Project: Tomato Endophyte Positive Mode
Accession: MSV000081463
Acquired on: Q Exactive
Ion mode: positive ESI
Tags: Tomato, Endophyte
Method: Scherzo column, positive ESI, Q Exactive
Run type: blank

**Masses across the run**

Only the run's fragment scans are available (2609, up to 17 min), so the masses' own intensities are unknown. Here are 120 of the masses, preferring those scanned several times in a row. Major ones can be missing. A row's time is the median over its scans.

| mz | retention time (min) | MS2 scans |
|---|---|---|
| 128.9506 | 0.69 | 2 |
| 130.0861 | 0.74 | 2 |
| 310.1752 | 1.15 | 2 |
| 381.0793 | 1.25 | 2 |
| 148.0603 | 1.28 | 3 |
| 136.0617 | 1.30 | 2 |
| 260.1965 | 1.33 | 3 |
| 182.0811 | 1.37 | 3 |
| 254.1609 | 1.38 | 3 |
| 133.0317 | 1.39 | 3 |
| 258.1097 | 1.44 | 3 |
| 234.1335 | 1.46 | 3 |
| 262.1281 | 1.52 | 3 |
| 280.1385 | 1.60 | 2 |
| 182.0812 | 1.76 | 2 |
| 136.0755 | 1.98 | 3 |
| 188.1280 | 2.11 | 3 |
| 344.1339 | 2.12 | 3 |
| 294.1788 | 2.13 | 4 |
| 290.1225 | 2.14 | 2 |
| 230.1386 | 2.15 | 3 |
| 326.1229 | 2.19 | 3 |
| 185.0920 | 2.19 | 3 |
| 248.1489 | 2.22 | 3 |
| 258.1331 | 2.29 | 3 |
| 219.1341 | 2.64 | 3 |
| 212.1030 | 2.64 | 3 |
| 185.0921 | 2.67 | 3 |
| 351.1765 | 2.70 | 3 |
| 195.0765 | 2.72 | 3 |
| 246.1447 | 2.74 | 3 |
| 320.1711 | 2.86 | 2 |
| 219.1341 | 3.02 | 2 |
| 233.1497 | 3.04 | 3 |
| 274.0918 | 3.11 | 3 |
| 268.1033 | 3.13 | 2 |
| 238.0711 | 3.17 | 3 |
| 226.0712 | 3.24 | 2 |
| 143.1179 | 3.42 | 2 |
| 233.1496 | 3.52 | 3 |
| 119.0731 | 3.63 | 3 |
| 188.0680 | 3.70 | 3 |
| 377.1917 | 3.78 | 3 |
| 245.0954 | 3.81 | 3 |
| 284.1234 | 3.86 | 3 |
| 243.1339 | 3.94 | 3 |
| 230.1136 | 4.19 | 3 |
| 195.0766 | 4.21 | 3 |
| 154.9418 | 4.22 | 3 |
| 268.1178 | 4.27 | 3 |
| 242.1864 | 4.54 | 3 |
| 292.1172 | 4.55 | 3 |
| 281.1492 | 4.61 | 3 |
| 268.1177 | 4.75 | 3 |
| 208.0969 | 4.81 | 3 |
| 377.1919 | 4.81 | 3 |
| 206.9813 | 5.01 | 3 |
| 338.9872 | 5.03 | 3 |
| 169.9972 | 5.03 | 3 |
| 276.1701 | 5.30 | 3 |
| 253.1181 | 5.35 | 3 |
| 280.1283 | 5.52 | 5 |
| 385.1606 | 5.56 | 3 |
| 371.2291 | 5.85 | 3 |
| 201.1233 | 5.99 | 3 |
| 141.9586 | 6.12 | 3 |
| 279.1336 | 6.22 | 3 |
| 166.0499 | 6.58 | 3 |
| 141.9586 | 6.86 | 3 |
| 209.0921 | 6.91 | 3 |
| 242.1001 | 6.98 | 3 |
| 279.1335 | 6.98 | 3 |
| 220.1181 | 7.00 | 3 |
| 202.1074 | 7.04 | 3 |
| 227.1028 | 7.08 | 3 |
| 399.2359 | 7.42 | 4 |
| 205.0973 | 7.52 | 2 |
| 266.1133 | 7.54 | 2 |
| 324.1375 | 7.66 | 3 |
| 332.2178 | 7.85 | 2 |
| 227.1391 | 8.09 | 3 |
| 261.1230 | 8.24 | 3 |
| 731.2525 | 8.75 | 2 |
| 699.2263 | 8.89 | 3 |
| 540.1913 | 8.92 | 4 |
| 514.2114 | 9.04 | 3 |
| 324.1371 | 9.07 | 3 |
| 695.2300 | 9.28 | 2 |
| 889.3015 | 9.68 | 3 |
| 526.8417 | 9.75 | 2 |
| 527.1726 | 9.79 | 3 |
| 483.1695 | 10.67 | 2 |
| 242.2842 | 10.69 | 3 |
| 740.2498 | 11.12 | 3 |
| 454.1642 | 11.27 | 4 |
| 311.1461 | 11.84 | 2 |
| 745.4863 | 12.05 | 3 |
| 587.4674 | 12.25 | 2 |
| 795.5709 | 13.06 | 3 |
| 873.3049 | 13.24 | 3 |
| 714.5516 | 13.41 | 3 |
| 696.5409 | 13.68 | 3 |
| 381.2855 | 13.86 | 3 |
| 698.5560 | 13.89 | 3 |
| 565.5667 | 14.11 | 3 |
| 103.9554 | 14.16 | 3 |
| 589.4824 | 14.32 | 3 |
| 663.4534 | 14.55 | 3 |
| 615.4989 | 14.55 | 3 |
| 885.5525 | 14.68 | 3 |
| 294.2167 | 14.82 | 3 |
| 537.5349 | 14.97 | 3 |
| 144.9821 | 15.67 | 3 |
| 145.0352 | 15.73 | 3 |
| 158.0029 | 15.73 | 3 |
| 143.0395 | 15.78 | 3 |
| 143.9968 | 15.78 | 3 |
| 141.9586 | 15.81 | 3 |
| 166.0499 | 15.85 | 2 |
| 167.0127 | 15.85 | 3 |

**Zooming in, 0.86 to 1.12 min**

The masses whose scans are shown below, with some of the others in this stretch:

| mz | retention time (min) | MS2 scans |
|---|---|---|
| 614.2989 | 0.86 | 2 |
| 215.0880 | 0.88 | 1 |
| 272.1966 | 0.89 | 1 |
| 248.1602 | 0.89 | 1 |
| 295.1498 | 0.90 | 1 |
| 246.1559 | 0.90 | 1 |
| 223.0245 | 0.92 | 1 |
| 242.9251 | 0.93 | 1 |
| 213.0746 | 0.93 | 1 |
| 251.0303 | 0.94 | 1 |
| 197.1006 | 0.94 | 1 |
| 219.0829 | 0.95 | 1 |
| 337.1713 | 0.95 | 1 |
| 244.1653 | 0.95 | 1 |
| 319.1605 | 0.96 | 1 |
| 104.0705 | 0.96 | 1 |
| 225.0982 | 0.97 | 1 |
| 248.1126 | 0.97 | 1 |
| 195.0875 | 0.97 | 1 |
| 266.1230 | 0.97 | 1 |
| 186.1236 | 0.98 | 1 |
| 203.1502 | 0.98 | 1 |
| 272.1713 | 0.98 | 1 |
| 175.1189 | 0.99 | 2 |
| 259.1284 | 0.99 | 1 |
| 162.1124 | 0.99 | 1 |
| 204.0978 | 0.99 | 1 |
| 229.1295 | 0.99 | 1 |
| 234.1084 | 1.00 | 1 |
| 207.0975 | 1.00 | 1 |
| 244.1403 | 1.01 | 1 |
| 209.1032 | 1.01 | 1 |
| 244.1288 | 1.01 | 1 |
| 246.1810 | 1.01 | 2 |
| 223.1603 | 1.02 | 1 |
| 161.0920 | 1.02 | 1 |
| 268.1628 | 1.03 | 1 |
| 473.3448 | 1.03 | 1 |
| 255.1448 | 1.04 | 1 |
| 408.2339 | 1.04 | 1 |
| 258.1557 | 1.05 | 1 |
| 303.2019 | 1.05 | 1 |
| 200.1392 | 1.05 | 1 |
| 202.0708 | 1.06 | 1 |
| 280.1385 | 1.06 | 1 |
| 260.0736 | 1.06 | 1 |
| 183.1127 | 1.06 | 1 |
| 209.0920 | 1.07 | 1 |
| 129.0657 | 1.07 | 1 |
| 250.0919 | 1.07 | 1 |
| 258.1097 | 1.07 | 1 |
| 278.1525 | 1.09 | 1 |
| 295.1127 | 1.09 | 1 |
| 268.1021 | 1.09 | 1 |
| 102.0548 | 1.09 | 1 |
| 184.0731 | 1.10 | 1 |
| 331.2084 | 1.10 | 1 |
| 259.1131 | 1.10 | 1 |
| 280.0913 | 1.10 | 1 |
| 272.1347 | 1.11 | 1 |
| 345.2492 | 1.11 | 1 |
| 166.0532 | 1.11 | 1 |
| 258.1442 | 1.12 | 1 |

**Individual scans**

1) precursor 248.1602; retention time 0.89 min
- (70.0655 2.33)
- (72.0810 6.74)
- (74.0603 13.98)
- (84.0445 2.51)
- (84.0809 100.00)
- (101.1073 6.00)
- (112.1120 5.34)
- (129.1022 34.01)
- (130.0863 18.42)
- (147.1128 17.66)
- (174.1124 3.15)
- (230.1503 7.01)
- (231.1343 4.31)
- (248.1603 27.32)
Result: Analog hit: Lysyl-serine | NCCCCC(N)C(=O)NC(CO)C(=O)O | [M+H]+ | delta +14.0157 | +CH2. That gives C10H21N3O4 ([M+H]+). Probably one more CH2 (methylated form or homolog); the site is not known. The scaffold is a hypothesis.
Fragment ions:
  70.0655: C4H8N+
  84.0809: C5H10N+
  101.1073: C5H13N2+
  129.1022: C6H13N2O+
  130.0863: C6H12NO2+
  147.1128: C6H15N2O2+
  230.1503: C10H20N3O3+ loss of H2O
  231.1343: C10H19N2O4+ loss of NH3
  248.1603: C10H22N3O4+ (precursor)

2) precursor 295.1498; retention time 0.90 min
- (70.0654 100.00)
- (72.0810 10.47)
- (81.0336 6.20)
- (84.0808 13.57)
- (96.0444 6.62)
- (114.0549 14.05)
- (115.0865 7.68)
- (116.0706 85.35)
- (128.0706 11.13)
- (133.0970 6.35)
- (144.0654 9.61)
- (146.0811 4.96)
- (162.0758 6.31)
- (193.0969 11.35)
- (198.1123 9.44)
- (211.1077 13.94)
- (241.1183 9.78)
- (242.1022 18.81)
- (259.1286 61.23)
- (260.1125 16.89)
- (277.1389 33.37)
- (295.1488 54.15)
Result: Ion C11H23N2O7+, likely [M+H]+ of C11H22N2O7; structure open. Confidence 0.99. Class: Carboxylic acids and derivatives.
Possible structures for C11H22N2O7 [M+H]+ (probability):
  NCCCC(NCC(=O)C(O)C(O)C(O)CO)C(=O)O 0.15
  NC(CCCNCC(=O)C(O)C(O)C(O)CO)C(=O)O (in silico) 0.12
  NC(CCCNCC1(O)OCC(O)C(O)C1O)C(=O)O 0.04
  none of these 0.69
Fragment ions:
  70.0654: C4H8N+
  72.0810: C4H10N+
  81.0336: C5H5O+
  84.0808: C5H10N+
  96.0444: C5H6NO+
  114.0549: C5H8NO2+
  115.0865: C5H11N2O+
  116.0706: C5H10NO2+
  128.0706: C6H10NO2+
  133.0970: C5H13N2O2+
  144.0654: C6H10NO3+
  146.0811: C6H12NO3+
  162.0758: C6H12NO4+
  193.0969: C10H13N2O2+
  198.1123: C10H16NO3+
  211.1077: C10H15N2O3+
  241.1183: C11H17N2O4+ loss of 3 H2O
  242.1022: C11H16NO5+ loss of 2 H2O + NH3
  259.1286: C11H19N2O5+ loss of 2 H2O
  260.1125: C11H18NO6+ loss of H2O + NH3
  277.1389: C11H21N2O6+ loss of H2O
  295.1488: C11H23N2O7+ (precursor)

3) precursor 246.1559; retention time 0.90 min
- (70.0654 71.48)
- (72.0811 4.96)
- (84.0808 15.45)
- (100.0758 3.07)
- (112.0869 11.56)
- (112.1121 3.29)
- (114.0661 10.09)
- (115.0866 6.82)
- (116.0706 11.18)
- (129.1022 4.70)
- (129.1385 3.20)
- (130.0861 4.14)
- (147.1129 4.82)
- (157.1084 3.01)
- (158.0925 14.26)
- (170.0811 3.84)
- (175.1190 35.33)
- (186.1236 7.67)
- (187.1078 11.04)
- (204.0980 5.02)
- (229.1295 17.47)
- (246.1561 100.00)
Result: Level 3: related to the [M+H]+ ion of 2-(2-amino-5-carbamimidamidopentanamido)-3-methylpentanoic acid, CCC(C)C(NC(=O)C(N)CCCN=C(N)N)C(=O)O, with -C3H6 (-42.0470 Da). So [M+H]+ of C9H19N5O3. The scaffold is a hypothesis.
Fragment ions:
  70.0654: C4H8N+
  72.0811: C4H10N+
  84.0808: C5H10N+
  112.0869: C5H10N3+
  114.0661: C4H8N3O+
  115.0866: C5H11N2O+
  116.0706: C5H10NO2+
  129.1022: C6H13N2O+
  157.1084: C6H13N4O+ loss of C3H7NO2
  158.0925: C6H12N3O2+ loss of C3H8N2O
  175.1190: C6H15N4O2+ loss of C3H5NO
  186.1236: C8H16N3O2+ loss of CH4N2O
  187.1078: C8H15N2O3+ loss of CH5N3
  229.1295: C9H17N4O3+ loss of NH3
  246.1561: C9H20N5O3+ (precursor)

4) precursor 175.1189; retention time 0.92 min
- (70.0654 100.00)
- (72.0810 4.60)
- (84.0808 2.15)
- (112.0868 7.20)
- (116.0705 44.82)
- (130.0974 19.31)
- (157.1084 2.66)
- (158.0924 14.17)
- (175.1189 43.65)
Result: Composition C6H15N4O2+; not identified further. Confidence 1.00. Class: Carboxylic acids and derivatives.
Fragment ions:
  70.0654: C4H8N+
  72.0810: C4H10N+
  112.0868: C5H10N3+ loss of CH5NO2
  116.0705: C5H10NO2+ loss of CH5N3
  130.0974: C5H12N3O+ loss of CH3NO
  158.0924: C6H12N3O2+ loss of NH3
  175.1189: C6H15N4O2+ (precursor)

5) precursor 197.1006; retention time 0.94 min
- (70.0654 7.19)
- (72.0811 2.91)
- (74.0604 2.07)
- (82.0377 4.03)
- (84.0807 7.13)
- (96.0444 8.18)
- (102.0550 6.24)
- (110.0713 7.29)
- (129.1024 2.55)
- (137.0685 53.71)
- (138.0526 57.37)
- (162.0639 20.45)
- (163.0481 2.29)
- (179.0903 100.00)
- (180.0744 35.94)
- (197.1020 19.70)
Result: C6H14N4O2, seen as [M+Na]+. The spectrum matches Arginine, N=C(N)NCCCC(N)C(=O)O (MSI level 2). Compound class: Organic acids and derivatives / Carboxylic acids and derivatives.
Fragment ions:
  110.0713: C5H8N3+
  137.0685: C5H10N2NaO+ loss of CH4N2O
  138.0526: C5H9NNaO2+ loss of CH5N3
  179.0903: C6H12N4NaO+ loss of H2O
  180.0744: C6H11N3NaO2+ loss of NH3
  197.1020: C6H14N4NaO2+ (precursor)

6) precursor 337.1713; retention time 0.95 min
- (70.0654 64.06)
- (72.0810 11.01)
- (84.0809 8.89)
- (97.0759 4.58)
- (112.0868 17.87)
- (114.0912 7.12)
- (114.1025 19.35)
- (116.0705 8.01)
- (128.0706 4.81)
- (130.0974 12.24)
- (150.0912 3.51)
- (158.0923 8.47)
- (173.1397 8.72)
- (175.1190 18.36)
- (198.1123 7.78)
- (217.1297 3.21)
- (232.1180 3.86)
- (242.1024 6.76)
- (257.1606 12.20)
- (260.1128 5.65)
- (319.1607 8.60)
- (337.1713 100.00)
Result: Ion C12H25N4O7+, likely [M+H]+ of C12H24N4O7; structure open. Confidence 0.99.
Possible structures for C12H24N4O7 [M+H]+ (probability):
  N2-Fructopyranosylarginine, N=C(N)NCCCC(NCC1(O)OCC(O)C(O)C1O)C(=O)O 0.22
  NC(N)=NCCCC(NCC(=O)C(O)C(O)C(O)CO)C(=O)O 0.09
  NC(N)=NCCCC(NC1C(O)OC(CO)C(O)C1O)C(=O)O 0.05
  none of these 0.64
Fragment ions:
  70.0654: C4H8N+
  72.0810: C4H10N+
  84.0809: C5H10N+
  97.0759: C5H9N2+
  112.0868: C5H10N3+
  114.0912: C6H12NO+
  114.1025: C5H12N3+
  116.0705: C5H10NO2+
  128.0706: C6H10NO2+
  130.0974: C5H12N3O+
  150.0912: C9H12NO+
  158.0923: C6H12N3O2+
  173.1397: C7H17N4O+
  175.1190: C6H15N4O2+
  198.1123: C10H16NO3+
  217.1297: C8H17N4O3+
  232.1180: C10H18NO5+
  242.1024: C11H16NO5+
  257.1606: C11H21N4O3+ loss of CH4O4
  260.1128: C11H18NO6+ loss of CH7N3O
  319.1607: C12H23N4O6+ loss of H2O
  337.1713: C12H25N4O7+ (precursor)

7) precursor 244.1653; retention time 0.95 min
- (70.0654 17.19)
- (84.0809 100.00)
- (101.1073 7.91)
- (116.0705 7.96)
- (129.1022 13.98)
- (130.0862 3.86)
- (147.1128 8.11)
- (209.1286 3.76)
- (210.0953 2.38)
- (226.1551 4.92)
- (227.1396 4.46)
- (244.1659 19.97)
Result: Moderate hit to Lysylproline, NCCCCC(N)C(=O)N1CCCC1C(=O)O; C11H21N3O3 as [M+H]+. The formula is firmer than the structure. Compound class: Organic acids and derivatives > Carboxylic acids and derivatives.
Fragment ions:
  70.0654: C4H8N+
  84.0809: C5H10N+
  101.1073: C5H13N2+
  116.0705: C5H10NO2+
  129.1022: C6H13N2O+
  130.0862: C6H12NO2+
  147.1128: C6H15N2O2+ loss of C5H7NO
  209.1286: C11H17N2O2+ loss of H2O + NH3
  226.1551: C11H20N3O2+ loss of H2O
  227.1396: C11H19N2O3+ loss of NH3
  244.1659: C11H22N3O3+ (precursor)

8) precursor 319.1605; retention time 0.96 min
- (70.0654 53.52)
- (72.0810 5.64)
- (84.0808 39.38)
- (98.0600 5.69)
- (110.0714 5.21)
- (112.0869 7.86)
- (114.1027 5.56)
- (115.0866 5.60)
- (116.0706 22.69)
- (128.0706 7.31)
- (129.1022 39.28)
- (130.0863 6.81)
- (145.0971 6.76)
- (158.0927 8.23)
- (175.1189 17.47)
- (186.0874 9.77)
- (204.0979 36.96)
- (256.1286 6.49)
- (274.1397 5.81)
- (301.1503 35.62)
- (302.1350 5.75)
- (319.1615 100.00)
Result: Comes out with scan 6, and the two masses fit one molecule, C12H24N4O7, as [M+H]+ there and [M+H-H2O]+ here. That would make the ion C12H23N4O6+.
Possible structures for C12H22N4O6 [M+H]+ (probability):
  Imidazolone A, NC(CCCN=C1NC(=O)C(CC(O)C(O)CO)N1)C(=O)O 0.09
  aspartylglycyllysine, NCCCCC(NC(=O)CNC(=O)C(N)CC(=O)O)C(=O)O 0.03
  NC1=NC(CC(O)C(O)CO)C(=O)N1CCCC(N)C(=O)O 0.03
  none of these 0.85
Fragment ions:
  70.0654: C4H8N+
  72.0810: C4H10N+
  84.0808: C5H10N+
  98.0600: C5H8NO+
  110.0714: C5H8N3+
  112.0869: C5H10N3+
  114.1027: C5H12N3+
  115.0866: C5H11N2O+
  116.0706: C5H10NO2+
  128.0706: C6H10NO2+
  129.1022: C6H13N2O+
  130.0863: C6H12NO2+
  145.0971: C6H13N2O2+
  158.0927: C6H12N3O2+
  175.1189: C6H15N4O2+
  186.0874: C7H12N3O3+
  204.0979: C7H14N3O4+
  256.1286: C11H18N3O4+ loss of CH5NO2
  274.1397: C11H20N3O5+ loss of CH3NO
  301.1503: C12H21N4O5+ loss of H2O
  302.1350: C12H20N3O6+ loss of NH3
  319.1615: C12H23N4O6+ (precursor)

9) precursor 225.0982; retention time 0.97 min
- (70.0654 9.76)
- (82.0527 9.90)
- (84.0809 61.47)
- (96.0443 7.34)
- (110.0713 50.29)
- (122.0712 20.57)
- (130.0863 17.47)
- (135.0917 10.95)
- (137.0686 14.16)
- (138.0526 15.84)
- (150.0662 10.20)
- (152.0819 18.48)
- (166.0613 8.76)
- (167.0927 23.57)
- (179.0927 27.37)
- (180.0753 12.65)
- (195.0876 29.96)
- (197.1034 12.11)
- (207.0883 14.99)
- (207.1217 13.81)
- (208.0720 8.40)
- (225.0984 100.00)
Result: Composition C9H13N4O3+; not identified further. Confidence 0.99.
Fragment ions:
  70.0654: C4H8N+
  84.0809: C5H10N+
  96.0443: C5H6NO+
  110.0713: C5H8N3+
  122.0712: C6H8N3+
  130.0863: C6H12NO2+ loss of C3HN3O
  135.0917: C8H11N2+ loss of CH2N2O3
  150.0662: C7H8N3O+ loss of C2H5NO2
  152.0819: C7H10N3O+ loss of C2H3NO2
  166.0613: C7H8N3O2+ loss of C2H5NO
  167.0927: C7H11N4O+ loss of C2H2O2
  179.0927: C8H11N4O+ loss of CH2O2
  195.0876: C8H11N4O2+ loss of CH2O
  197.1034: C8H13N4O2+ loss of CO
  207.0883: C9H11N4O2+ loss of H2O
  208.0720: C9H10N3O3+ loss of NH3
  225.0984: C9H13N4O3+ (precursor)

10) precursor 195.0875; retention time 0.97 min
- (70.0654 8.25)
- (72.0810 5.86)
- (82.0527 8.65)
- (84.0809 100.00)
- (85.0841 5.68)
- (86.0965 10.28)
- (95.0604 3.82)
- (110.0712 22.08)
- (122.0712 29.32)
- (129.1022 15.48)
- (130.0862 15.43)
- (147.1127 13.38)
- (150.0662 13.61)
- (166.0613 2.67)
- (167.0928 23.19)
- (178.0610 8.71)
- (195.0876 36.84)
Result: Composition C8H11N4O2+; not identified further. May be an in-source fragment. Confidence 0.95.
Fragment ions:
  70.0654: C4H8N+
  84.0809: C5H10N+
  110.0712: C5H8N3+ loss of C3H3NO2
  122.0712: C6H8N3+ loss of C2H3NO2
  150.0662: C7H8N3O+ loss of CH3NO
  167.0928: C7H11N4O+ loss of CO
  178.0610: C8H8N3O2+ loss of NH3
  195.0876: C8H11N4O2+ (precursor)

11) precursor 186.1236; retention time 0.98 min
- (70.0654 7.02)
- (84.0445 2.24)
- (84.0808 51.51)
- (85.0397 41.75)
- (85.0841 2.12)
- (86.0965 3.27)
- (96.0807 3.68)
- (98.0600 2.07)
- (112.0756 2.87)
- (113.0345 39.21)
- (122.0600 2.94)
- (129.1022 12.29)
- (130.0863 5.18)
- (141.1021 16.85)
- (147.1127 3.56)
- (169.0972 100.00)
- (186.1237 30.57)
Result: Composition C8H16N3O2+; not identified further. Confidence 0.99. Class: Carboxylic acids and derivatives.
Fragment ions:
  70.0654: C4H8N+
  84.0808: C5H10N+
  85.0397: C3H5N2O+
  113.0345: C4H5N2O2+ loss of C4H11N
  129.1022: C6H13N2O+ loss of C2H3NO
  130.0863: C6H12NO2+ loss of C2H4N2
  141.1021: C7H13N2O+ loss of CH3NO
  169.0972: C8H13N2O2+ loss of NH3
  186.1237: C8H16N3O2+ (precursor)

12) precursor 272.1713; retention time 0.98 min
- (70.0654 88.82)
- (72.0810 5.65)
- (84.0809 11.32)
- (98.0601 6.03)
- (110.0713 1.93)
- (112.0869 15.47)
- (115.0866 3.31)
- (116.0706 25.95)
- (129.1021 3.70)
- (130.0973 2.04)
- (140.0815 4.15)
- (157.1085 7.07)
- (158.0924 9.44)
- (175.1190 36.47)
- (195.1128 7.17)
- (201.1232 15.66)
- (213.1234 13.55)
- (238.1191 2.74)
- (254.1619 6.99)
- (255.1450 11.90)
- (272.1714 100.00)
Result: Ion C11H22N5O3+, likely [M+H]+ of C11H21N5O3; structure open. Confidence 0.95. Class: Carboxylic acids and derivatives.
Possible structures for C11H21N5O3 [M+H]+ (probability):
  NC(N)=NCCCC(N)C(=O)N1CCCC1C(=O)O 0.40
  Prolylarginine, N=C(N)NCCCC(NC(=O)C1CCCN1)C(=O)O 0.07
  none of these 0.53
Fragment ions:
  70.0654: C4H8N+
  72.0810: C4H10N+
  84.0809: C5H10N+
  98.0601: C5H8NO+
  112.0869: C5H10N3+
  116.0706: C5H10NO2+
  129.1021: C6H13N2O+
  140.0815: C6H10N3O+
  157.1085: C6H13N4O+
  158.0924: C6H12N3O2+
  175.1190: C6H15N4O2+ loss of C5H7NO
  195.1128: C10H15N2O2+ loss of CH7N3O
  201.1232: C9H17N2O3+ loss of C2H5N3
  213.1234: C10H17N2O3+ loss of CH5N3
  254.1619: C11H20N5O2+ loss of H2O
  255.1450: C11H19N4O3+ loss of NH3
  272.1714: C11H22N5O3+ (precursor)

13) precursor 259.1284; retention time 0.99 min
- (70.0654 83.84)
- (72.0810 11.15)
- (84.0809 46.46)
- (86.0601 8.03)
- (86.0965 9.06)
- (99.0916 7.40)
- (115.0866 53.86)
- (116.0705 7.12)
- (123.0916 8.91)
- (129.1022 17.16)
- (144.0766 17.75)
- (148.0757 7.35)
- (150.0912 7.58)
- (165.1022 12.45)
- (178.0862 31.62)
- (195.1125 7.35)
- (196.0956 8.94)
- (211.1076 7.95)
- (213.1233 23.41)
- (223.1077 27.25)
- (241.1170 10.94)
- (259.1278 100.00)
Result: Composition C11H19N2O5+; not identified further. Confidence 0.99.
Fragment ions:
  70.0654: C4H8N+
  72.0810: C4H10N+
  84.0809: C5H10N+
  86.0601: C4H8NO+
  86.0965: C5H12N+
  99.0916: C5H11N2+
  115.0866: C5H11N2O+
  116.0705: C5H10NO2+
  123.0916: C7H11N2+
  129.1022: C6H13N2O+
  148.0757: C9H10NO+
  150.0912: C9H12NO+
  165.1022: C9H13N2O+ loss of C2H6O4
  178.0862: C10H12NO2+
  195.1125: C10H15N2O2+ loss of CH2O2 + H2O
  211.1076: C10H15N2O3+ loss of CH4O2
  213.1233: C10H17N2O3+ loss of CH2O2
  223.1077: C11H15N2O3+ loss of 2 H2O
  259.1278: C11H19N2O5+ (precursor)

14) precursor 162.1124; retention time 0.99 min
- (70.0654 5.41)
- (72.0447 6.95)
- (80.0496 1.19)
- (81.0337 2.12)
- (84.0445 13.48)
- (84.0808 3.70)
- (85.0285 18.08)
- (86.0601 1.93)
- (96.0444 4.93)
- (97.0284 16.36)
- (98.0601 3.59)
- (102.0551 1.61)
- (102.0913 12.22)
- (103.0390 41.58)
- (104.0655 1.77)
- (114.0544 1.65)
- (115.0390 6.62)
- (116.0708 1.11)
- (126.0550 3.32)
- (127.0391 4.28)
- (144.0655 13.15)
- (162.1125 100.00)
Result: Composition C7H16NO3+; not identified further. Confidence 1.00.
Fragment ions:
  70.0654: C4H8N+ loss of C3H8O3
  72.0447: C3H6NO+ loss of C4H10O2
  81.0337: C5H5O+
  84.0445: C4H6NO+
  84.0808: C5H10N+ loss of C2H6O3
  85.0285: C4H5O2+
  86.0601: C4H8NO+ loss of C3H8O2
  96.0444: C5H6NO+
  98.0601: C5H8NO+
  102.0913: C5H12NO+ loss of C2H4O2
  103.0390: C4H7O3+ loss of C3H9N
  162.1125: C7H16NO3+ (precursor)

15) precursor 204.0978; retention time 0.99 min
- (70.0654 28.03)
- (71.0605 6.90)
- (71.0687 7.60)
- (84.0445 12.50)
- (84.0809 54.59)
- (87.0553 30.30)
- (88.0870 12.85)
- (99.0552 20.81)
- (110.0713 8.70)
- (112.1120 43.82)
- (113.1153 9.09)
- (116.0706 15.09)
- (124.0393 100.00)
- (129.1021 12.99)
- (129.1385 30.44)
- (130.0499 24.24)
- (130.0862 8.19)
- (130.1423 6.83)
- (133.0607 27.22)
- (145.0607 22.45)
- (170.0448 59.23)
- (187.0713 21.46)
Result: Composition C7H14N3O4+; not identified further. Confidence 1.00. Class: Carboxylic acids and derivatives.
Fragment ions:
  70.0654: C4H8N+
  71.0605: C3H7N2+
  84.0445: C4H6NO+
  84.0809: C5H10N+
  87.0553: C3H7N2O+
  88.0870: C3H10N3+
  99.0552: C4H7N2O+
  110.0713: C5H8N3+ loss of C2H6O4
  116.0706: C5H10NO2+ loss of C2H4N2O2
  124.0393: C6H6NO2+
  129.1021: C6H13N2O+ loss of CHNO3
  130.0499: C5H8NO3+ loss of C2H6N2O
  130.0862: C6H12NO2+ loss of CH2N2O2
  133.0607: C4H9N2O3+ loss of C3H5NO
  145.0607: C5H9N2O3+ loss of C2H5NO
  187.0713: C7H11N2O4+ loss of NH3

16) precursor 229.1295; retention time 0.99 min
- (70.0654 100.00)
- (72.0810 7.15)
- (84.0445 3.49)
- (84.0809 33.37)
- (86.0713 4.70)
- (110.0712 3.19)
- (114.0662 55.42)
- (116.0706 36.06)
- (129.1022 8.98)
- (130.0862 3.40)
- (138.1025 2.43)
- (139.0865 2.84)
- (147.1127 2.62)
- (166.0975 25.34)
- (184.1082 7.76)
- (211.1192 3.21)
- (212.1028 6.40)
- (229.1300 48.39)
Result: C9H16N4O3, [M+H]+: N(delta)-(5-Methyl-4-oxo-2-imidazolin-2-yl)ornithine or an isomer (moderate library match). C(CNC1=NC(C)C(=O)N1)CC(N)C(=O)O Ambiguous: Cc1[nH]c(NCCCC(N)C(=O)O)nc1O fits too. Belongs to Organic acids and derivatives / Carboxylic acids and derivatives.
Fragment ions:
  70.0654: C4H8N+
  86.0713: C3H8N3+
  114.0662: C4H8N3O+
  116.0706: C5H10NO2+
  166.0975: C8H12N3O+ loss of CH5NO2
  184.1082: C8H14N3O2+ loss of CH3NO
  211.1192: C9H15N4O2+ loss of H2O
  212.1028: C9H14N3O3+ loss of NH3
  229.1300: C9H17N4O3+ (precursor)

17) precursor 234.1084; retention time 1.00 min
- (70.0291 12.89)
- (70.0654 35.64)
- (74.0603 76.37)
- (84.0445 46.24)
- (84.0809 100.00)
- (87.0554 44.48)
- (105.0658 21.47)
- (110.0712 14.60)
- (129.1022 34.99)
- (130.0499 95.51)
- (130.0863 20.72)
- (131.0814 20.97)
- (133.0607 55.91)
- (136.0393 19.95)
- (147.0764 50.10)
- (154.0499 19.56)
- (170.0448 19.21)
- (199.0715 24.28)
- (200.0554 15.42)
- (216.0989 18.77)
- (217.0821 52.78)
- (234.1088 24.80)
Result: Ion C8H16N3O5+, likely [M+H]+ of C8H15N3O5; structure open. Confidence 0.99. Class: Carboxylic acids and derivatives.
Possible structures for C8H15N3O5 [M+H]+ (probability):
  Asn-Thr, CC(O)C(NC(=O)C(N)CC(N)=O)C(=O)O 0.18
  none of these 0.82
Fragment ions:
  70.0291: C3H4NO+
  70.0654: C4H8N+
  74.0603: C3H8NO+
  84.0445: C4H6NO+
  84.0809: C5H10N+
  87.0554: C3H7N2O+
  105.0658: C3H9N2O2+
  110.0712: C5H8N3+
  129.1022: C6H13N2O+
  130.0499: C5H8NO3+
  130.0863: C6H12NO2+
  131.0814: C5H11N2O2+
  133.0607: C4H9N2O3+
  136.0393: C7H6NO2+
  147.0764: C5H11N2O3+ loss of C3H5NO2
  154.0499: C7H8NO3+
  170.0448: C7H8NO4+
  199.0715: C8H11N2O4+ loss of H2O + NH3
  216.0989: C8H14N3O4+ loss of H2O
  217.0821: C8H13N2O5+ loss of NH3
  234.1088: C8H16N3O5+ (precursor)

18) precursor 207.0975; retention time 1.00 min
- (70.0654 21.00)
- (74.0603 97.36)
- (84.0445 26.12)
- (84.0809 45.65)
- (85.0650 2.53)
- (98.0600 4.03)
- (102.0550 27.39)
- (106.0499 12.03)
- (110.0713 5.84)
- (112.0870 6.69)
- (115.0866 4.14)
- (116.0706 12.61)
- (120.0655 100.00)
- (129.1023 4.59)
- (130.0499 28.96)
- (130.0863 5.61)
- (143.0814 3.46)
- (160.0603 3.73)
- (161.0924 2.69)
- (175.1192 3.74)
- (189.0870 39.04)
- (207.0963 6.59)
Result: [M+H]+ of C7H14N2O5; a weak lead is Serinylthreonine, CC(O)C(NC(=O)C(N)CO)C(=O)O or something close to it. Confidence 0.65. Class: Carboxylic acids and derivatives.
Fragment ions:
  70.0654: C4H8N+
  74.0603: C3H8NO+
  84.0445: C4H6NO+
  84.0809: C5H10N+
  98.0600: C5H8NO+
  102.0550: C4H8NO2+
  106.0499: C3H8NO3+
  115.0866: C5H11N2O+ loss of C2H4O4
  116.0706: C5H10NO2+ loss of C2H5NO3
  120.0655: C4H10NO3+ loss of C3H5NO2
  129.1023: C6H13N2O+ loss of CH2O4
  130.0499: C5H8NO3+ loss of C2H7NO2
  130.0863: C6H12NO2+ loss of CH3NO3
  189.0870: C7H13N2O4+ loss of H2O
  207.0963: C7H15N2O5+ (precursor)

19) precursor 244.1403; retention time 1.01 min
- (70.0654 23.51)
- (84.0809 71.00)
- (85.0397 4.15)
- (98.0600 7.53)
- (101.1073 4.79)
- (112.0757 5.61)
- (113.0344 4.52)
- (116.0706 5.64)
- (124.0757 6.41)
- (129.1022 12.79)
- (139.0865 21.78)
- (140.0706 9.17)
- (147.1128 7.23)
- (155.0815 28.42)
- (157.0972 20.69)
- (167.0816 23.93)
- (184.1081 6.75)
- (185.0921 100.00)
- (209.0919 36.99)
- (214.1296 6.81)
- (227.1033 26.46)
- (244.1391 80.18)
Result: Ion C9H18N5O3+, likely [M+H]+ of C9H17N5O3; structure open. Confidence 0.90. Class: Carboxylic acids and derivatives.
Fragment ions:
  70.0654: C4H8N+
  84.0809: C5H10N+
  85.0397: C3H5N2O+
  98.0600: C5H8NO+
  101.1073: C5H13N2+
  112.0757: C6H10NO+
  113.0344: C4H5N2O2+
  116.0706: C5H10NO2+
  124.0757: C7H10NO+
  129.1022: C6H13N2O+
  139.0865: C7H11N2O+
  140.0706: C7H10NO2+
  147.1128: C6H15N2O2+ loss of C3H3N3O
  155.0815: C7H11N2O2+ loss of C2H7N3O
  157.0972: C7H13N2O2+ loss of C2H5N3O
  167.0816: C8H11N2O2+ loss of CH7N3O
  184.1081: C8H14N3O2+ loss of CH4N2O
  185.0921: C8H13N2O3+ loss of CH5N3
  214.1296: C8H16N5O2+ loss of CH2O
  244.1391: C9H18N5O3+ (precursor)

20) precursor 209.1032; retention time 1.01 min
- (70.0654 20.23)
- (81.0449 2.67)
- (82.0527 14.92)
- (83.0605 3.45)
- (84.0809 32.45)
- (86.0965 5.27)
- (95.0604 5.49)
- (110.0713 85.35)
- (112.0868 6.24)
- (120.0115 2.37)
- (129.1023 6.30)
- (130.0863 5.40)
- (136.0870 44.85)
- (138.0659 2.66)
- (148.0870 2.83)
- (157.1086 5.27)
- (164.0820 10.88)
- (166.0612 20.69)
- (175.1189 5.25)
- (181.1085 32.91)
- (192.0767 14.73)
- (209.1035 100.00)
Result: Composition C9H13N4O2+; not identified further. Confidence 0.99. Class: Carboxylic acids and derivatives.
Fragment ions:
  70.0654: C4H8N+
  83.0605: C4H7N2+
  84.0809: C5H10N+
  95.0604: C5H7N2+
  110.0713: C5H8N3+ loss of C4H5NO2
  112.0868: C5H10N3+ loss of C4H3NO2
  136.0870: C7H10N3+ loss of C2H3NO2
  164.0820: C8H10N3O+ loss of CH3NO
  166.0612: C7H8N3O2+ loss of C2H5N
  181.1085: C8H13N4O+ loss of CO
  192.0767: C9H10N3O2+ loss of NH3
  209.1035: C9H13N4O2+ (precursor)

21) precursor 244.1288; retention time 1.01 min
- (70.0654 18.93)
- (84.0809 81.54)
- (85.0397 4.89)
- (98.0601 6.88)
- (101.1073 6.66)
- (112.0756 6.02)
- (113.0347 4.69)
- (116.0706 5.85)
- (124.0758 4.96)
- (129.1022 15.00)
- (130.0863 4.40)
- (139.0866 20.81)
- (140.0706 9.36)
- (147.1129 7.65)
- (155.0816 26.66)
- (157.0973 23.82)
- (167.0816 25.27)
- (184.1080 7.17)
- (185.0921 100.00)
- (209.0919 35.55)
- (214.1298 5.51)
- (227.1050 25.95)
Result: Ion C10H18N3O4+, likely [M+H]+ of C10H17N3O4; structure open. Confidence 0.73.
Fragment ions:
  70.0654: C4H8N+
  84.0809: C5H10N+
  85.0397: C3H5N2O+
  98.0601: C5H8NO+
  101.1073: C5H13N2+
  112.0756: C6H10NO+
  113.0347: C4H5N2O2+
  116.0706: C5H10NO2+
  124.0758: C7H10NO+
  129.1022: C6H13N2O+
  130.0863: C6H12NO2+
  139.0866: C7H11N2O+
  140.0706: C7H10NO2+
  147.1129: C6H15N2O2+ loss of C4H3NO2
  155.0816: C7H11N2O2+ loss of C3H7NO2
  157.0973: C7H13N2O2+ loss of C3H5NO2
  167.0816: C8H11N2O2+ loss of C2H7NO2
  184.1080: C8H14N3O2+ loss of C2H4O2
  185.0921: C8H13N2O3+ loss of C2H5NO
  209.0919: C10H13N2O3+ loss of H2O + NH3

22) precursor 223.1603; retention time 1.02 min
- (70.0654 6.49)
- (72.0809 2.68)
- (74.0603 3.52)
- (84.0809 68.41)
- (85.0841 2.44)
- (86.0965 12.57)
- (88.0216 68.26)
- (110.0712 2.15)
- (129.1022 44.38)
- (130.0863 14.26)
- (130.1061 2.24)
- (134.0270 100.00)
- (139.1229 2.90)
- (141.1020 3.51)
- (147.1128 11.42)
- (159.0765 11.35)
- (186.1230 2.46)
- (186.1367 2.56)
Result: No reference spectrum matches. No confident formula. Small ions: 86.0965 C5H12N+.

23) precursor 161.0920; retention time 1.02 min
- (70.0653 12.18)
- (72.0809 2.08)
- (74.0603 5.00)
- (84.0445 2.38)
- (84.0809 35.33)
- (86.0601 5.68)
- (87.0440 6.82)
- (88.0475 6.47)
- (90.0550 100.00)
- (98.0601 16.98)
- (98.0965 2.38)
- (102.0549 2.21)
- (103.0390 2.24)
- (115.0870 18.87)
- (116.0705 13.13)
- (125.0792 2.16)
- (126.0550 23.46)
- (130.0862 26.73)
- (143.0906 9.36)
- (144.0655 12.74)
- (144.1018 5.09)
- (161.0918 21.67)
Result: Ion C6H13N2O3+, likely [M+H]+ of C6H12N2O3; structure open. Confidence 1.00.
Possible structures for C6H12N2O3 [M+H]+ (probability):
  alanyl-L-alanine, CC(N)C(=O)NC(C)C(=O)O 0.48
  beta-Ala-Ala, CC(NC(=O)CCN)C(=O)O 0.11
  none of these 0.41
Fragment ions:
  70.0653: C4H8N+ loss of C2H5NO3
  74.0603: C3H8NO+ loss of C3H5NO2
  84.0809: C5H10N+ loss of CH3NO3
  86.0601: C4H8NO+ loss of C2H5NO2
  87.0440: C4H7O2+ loss of C2H6N2O
  90.0550: C3H8NO2+ loss of C3H5NO
  98.0601: C5H8NO+ loss of CH5NO2
  115.0870: C5H11N2O+ loss of CH2O2
  116.0705: C5H10NO2+ loss of CH3NO
  126.0550: C6H8NO2+ loss of H2O + NH3
  144.0655: C6H10NO3+ loss of NH3
  161.0918: C6H13N2O3+ (precursor)

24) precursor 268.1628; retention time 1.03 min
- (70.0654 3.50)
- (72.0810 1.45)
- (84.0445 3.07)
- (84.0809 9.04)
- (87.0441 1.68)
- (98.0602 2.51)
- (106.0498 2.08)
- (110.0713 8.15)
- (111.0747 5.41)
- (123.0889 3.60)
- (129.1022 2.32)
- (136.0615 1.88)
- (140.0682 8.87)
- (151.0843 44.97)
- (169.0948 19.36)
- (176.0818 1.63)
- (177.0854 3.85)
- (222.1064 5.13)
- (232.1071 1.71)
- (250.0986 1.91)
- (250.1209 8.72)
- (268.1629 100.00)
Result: [M+Na]+ of C11H23N3O3; a weak lead is Lysylvaline, CC(C)C(NC(=O)C(N)CCCCN)C(=O)O or something close to it. Confidence 0.55. Class: Carboxylic acids and derivatives.
Possible structures for C11H23N3O3 [M+Na]+ (probability):
  Lysylvaline, CC(C)C(NC(=O)C(N)CCCCN)C(=O)O 0.21
  none of these 0.79
Fragment ions:
  70.0654: C4H8N+
  84.0445: C4H6NO+
  84.0809: C5H10N+
  98.0602: C5H8NO+
  106.0498: C3H8NO3+
  110.0713: C5H8N3+
  123.0889: C5H12N2Na+
  129.1022: C6H13N2O+
  140.0682: C5H11NNaO2+
  151.0843: C6H12N2NaO+
  169.0948: C6H14N2NaO2+ loss of C5H9NO
  268.1629: C11H23N3NaO3+ (precursor)

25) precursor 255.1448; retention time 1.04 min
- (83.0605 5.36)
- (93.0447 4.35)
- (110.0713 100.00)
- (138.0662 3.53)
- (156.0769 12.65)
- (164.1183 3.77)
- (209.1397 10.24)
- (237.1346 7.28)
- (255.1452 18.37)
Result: Elutes with scan 12, and the two masses fit one molecule, C11H21N5O3, as [M+H]+ there and [M+H-NH3]+ here. Without that clue: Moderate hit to histidyl-dl-valine, CC(C)C(NC(=O)C(N)Cc1c[nH]cn1)C(=O)O; C11H18N4O3 as [M+H]+. The formula is firmer than the structure. (Carboxylic acids and derivatives).
Fragment ions:
  83.0605: C4H7N2+
  93.0447: C5H5N2+
  110.0713: C5H8N3+
  138.0662: C6H8N3O+
  156.0769: C6H10N3O2+ loss of C5H9NO
  164.1183: C9H14N3+ loss of C2H5NO3
  209.1397: C10H17N4O+ loss of CH2O2
  237.1346: C11H17N4O2+ loss of H2O
  255.1452: C11H19N4O3+ (precursor)

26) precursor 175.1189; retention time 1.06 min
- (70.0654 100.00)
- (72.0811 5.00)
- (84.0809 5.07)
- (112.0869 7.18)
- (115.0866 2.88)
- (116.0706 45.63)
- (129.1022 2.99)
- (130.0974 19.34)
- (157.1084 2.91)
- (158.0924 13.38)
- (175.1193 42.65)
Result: Comes out with scan 5, and together they fit one molecule, C6H14N4O2, as [M+Na]+ there and [M+H]+ here. That would make the ion C6H15N4O2+.
Fragment ions:
  70.0654: C4H8N+
  72.0811: C4H10N+
  84.0809: C5H10N+ loss of CH5N3O2
  112.0869: C5H10N3+ loss of CH5NO2
  116.0706: C5H10NO2+ loss of CH5N3
  130.0974: C5H12N3O+ loss of CH3NO
  158.0924: C6H12N3O2+ loss of NH3
  175.1193: C6H15N4O2+ (precursor)

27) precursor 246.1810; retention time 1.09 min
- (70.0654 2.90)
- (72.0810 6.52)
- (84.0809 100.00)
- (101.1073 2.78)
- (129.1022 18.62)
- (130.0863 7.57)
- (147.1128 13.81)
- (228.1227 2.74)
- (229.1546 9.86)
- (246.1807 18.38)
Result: Comes out with scan 24, and together they fit one molecule, C11H23N3O3, as [M+Na]+ there and [M+H]+ here. That would make the ion C11H24N3O3+.
Fragment ions:
  72.0810: C4H10N+
  84.0809: C5H10N+
  129.1022: C6H13N2O+
  130.0863: C6H12NO2+
  147.1128: C6H15N2O2+ loss of C5H9NO
  229.1546: C11H21N2O3+ loss of NH3
  246.1807: C11H24N3O3+ (precursor)

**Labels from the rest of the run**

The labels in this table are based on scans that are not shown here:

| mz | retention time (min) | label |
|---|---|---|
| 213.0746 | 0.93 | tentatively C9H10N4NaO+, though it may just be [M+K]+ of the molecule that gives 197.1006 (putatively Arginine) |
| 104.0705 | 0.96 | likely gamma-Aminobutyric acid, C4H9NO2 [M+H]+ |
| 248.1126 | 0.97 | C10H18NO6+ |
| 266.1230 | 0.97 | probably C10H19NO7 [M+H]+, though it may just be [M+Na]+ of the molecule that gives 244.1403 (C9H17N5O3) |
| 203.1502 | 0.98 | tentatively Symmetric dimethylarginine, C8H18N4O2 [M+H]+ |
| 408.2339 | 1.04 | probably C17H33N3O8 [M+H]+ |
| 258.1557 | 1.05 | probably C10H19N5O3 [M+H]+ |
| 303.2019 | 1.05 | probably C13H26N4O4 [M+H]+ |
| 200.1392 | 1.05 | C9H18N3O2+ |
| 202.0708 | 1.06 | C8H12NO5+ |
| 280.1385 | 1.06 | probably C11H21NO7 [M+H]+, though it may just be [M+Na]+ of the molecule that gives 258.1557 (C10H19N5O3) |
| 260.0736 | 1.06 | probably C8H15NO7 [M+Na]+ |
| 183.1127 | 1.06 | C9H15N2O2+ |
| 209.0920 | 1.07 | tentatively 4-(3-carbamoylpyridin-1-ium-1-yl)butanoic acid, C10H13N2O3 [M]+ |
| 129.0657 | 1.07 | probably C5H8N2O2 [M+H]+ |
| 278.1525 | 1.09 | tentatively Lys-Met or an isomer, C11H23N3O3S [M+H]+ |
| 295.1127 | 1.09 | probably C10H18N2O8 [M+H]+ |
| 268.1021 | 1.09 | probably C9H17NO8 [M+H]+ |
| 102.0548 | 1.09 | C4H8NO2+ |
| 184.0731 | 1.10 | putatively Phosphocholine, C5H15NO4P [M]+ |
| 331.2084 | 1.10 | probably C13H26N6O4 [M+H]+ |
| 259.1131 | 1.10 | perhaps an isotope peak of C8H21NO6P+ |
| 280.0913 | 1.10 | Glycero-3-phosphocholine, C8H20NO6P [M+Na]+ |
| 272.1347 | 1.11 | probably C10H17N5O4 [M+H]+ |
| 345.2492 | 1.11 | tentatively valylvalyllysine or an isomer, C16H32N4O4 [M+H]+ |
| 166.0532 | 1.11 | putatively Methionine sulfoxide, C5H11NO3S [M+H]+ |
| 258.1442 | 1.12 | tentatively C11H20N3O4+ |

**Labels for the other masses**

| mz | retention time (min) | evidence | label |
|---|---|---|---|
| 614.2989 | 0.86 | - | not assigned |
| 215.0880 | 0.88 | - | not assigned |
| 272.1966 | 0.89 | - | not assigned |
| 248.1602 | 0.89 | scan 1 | probably C10H21N3O4 [M+H]+ |
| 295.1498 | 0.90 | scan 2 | probably C11H22N2O7 [M+H]+ |
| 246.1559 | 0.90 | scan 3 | probably C9H19N5O3 [M+H]+ |
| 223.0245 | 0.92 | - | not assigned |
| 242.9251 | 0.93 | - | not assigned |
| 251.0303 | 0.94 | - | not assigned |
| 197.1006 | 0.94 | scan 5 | putatively Arginine, C6H14N4O2 [M+Na]+ |
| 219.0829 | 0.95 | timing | probably [M+2Na-H]+ of the molecule that gives 197.1006 (putatively Arginine) |
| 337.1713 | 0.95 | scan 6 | probably C12H24N4O7 [M+H]+ |
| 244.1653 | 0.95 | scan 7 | tentatively Lysylproline or an isomer, C11H21N3O3 [M+H]+ |
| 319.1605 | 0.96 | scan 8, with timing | probably [M+H-H2O]+ of the molecule that gives 337.1713 (C12H24N4O7) |
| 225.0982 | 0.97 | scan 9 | C9H13N4O3+ |
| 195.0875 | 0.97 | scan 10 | C8H11N4O2+ |
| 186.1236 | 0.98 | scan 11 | C8H16N3O2+ |
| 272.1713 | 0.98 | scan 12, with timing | probably [M+NH4]+ of the molecule that gives 255.1448 (tentatively histidyl-dl-valine or an isomer) |
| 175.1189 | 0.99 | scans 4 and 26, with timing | probably [M+H]+ of the molecule that gives 197.1006 (putatively Arginine) |
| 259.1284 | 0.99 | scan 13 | C11H19N2O5+ |
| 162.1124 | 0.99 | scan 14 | C7H16NO3+ |
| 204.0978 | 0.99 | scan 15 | C7H14N3O4+ |
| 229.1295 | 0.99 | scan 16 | tentatively N(delta)-(5-Methyl-4-oxo-2-imidazolin-2-yl)ornithine or an isomer, C9H16N4O3 [M+H]+ |
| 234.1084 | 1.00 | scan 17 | probably C8H15N3O5 [M+H]+ |
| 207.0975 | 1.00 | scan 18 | tentatively Serinylthreonine or an isomer, C7H14N2O5 [M+H]+ |
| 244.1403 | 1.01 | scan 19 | probably C9H17N5O3 [M+H]+ |
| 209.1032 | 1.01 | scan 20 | C9H13N4O2+ |
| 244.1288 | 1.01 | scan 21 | probably C10H17N3O4 [M+H]+ |
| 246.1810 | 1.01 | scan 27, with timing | probably [M+H]+ of the molecule that gives 268.1628 (tentatively Lysylvaline or an isomer) |
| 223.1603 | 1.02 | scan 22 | not assigned |
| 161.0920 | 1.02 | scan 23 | probably C6H12N2O3 [M+H]+ |
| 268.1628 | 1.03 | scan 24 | tentatively Lysylvaline or an isomer, C11H23N3O3 [M+Na]+ |
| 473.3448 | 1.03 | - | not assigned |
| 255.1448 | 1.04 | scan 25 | tentatively histidyl-dl-valine or an isomer, C11H18N4O3 [M+H]+ |
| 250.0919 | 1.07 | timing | probably [M+H-H2O]+ of the molecule that gives 268.1021 (C9H17NO8) |
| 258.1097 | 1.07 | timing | probably [M+H]+ of the molecule that gives 280.0913 (Glycero-3-phosphocholine) |

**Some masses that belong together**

- At 0.94 min, 3 masses probably come from one molecule, putatively Arginine (C6H14N4O2): 197.1006 [M+Na]+, 175.1189 [M+H]+ and 219.0829 [M+2Na-H]+.
- At 0.95 min, 2 masses probably come from one molecule, C12H24N4O7: 337.1713 [M+H]+ and 319.1605 [M+H-H2O]+.
- At 1.03 min, 2 masses probably come from one molecule, tentatively Lysylvaline or an isomer (C11H23N3O3): 268.1628 [M+Na]+ and 246.1810 [M+H]+.
- At 1.04 min, 2 masses probably come from one molecule, tentatively histidyl-dl-valine or an isomer (C11H18N4O3): 255.1448 [M+H]+ and 272.1713 [M+NH4]+.
- At 1.09 min, 2 masses probably come from one molecule, C9H17NO8: 268.1021 [M+H]+ and 250.0919 [M+H-H2O]+.
- At 1.10 min, 2 masses probably come from one molecule, Glycero-3-phosphocholine (C8H20NO6P): 280.0913 [M+Na]+ and 258.1097 [M+H]+.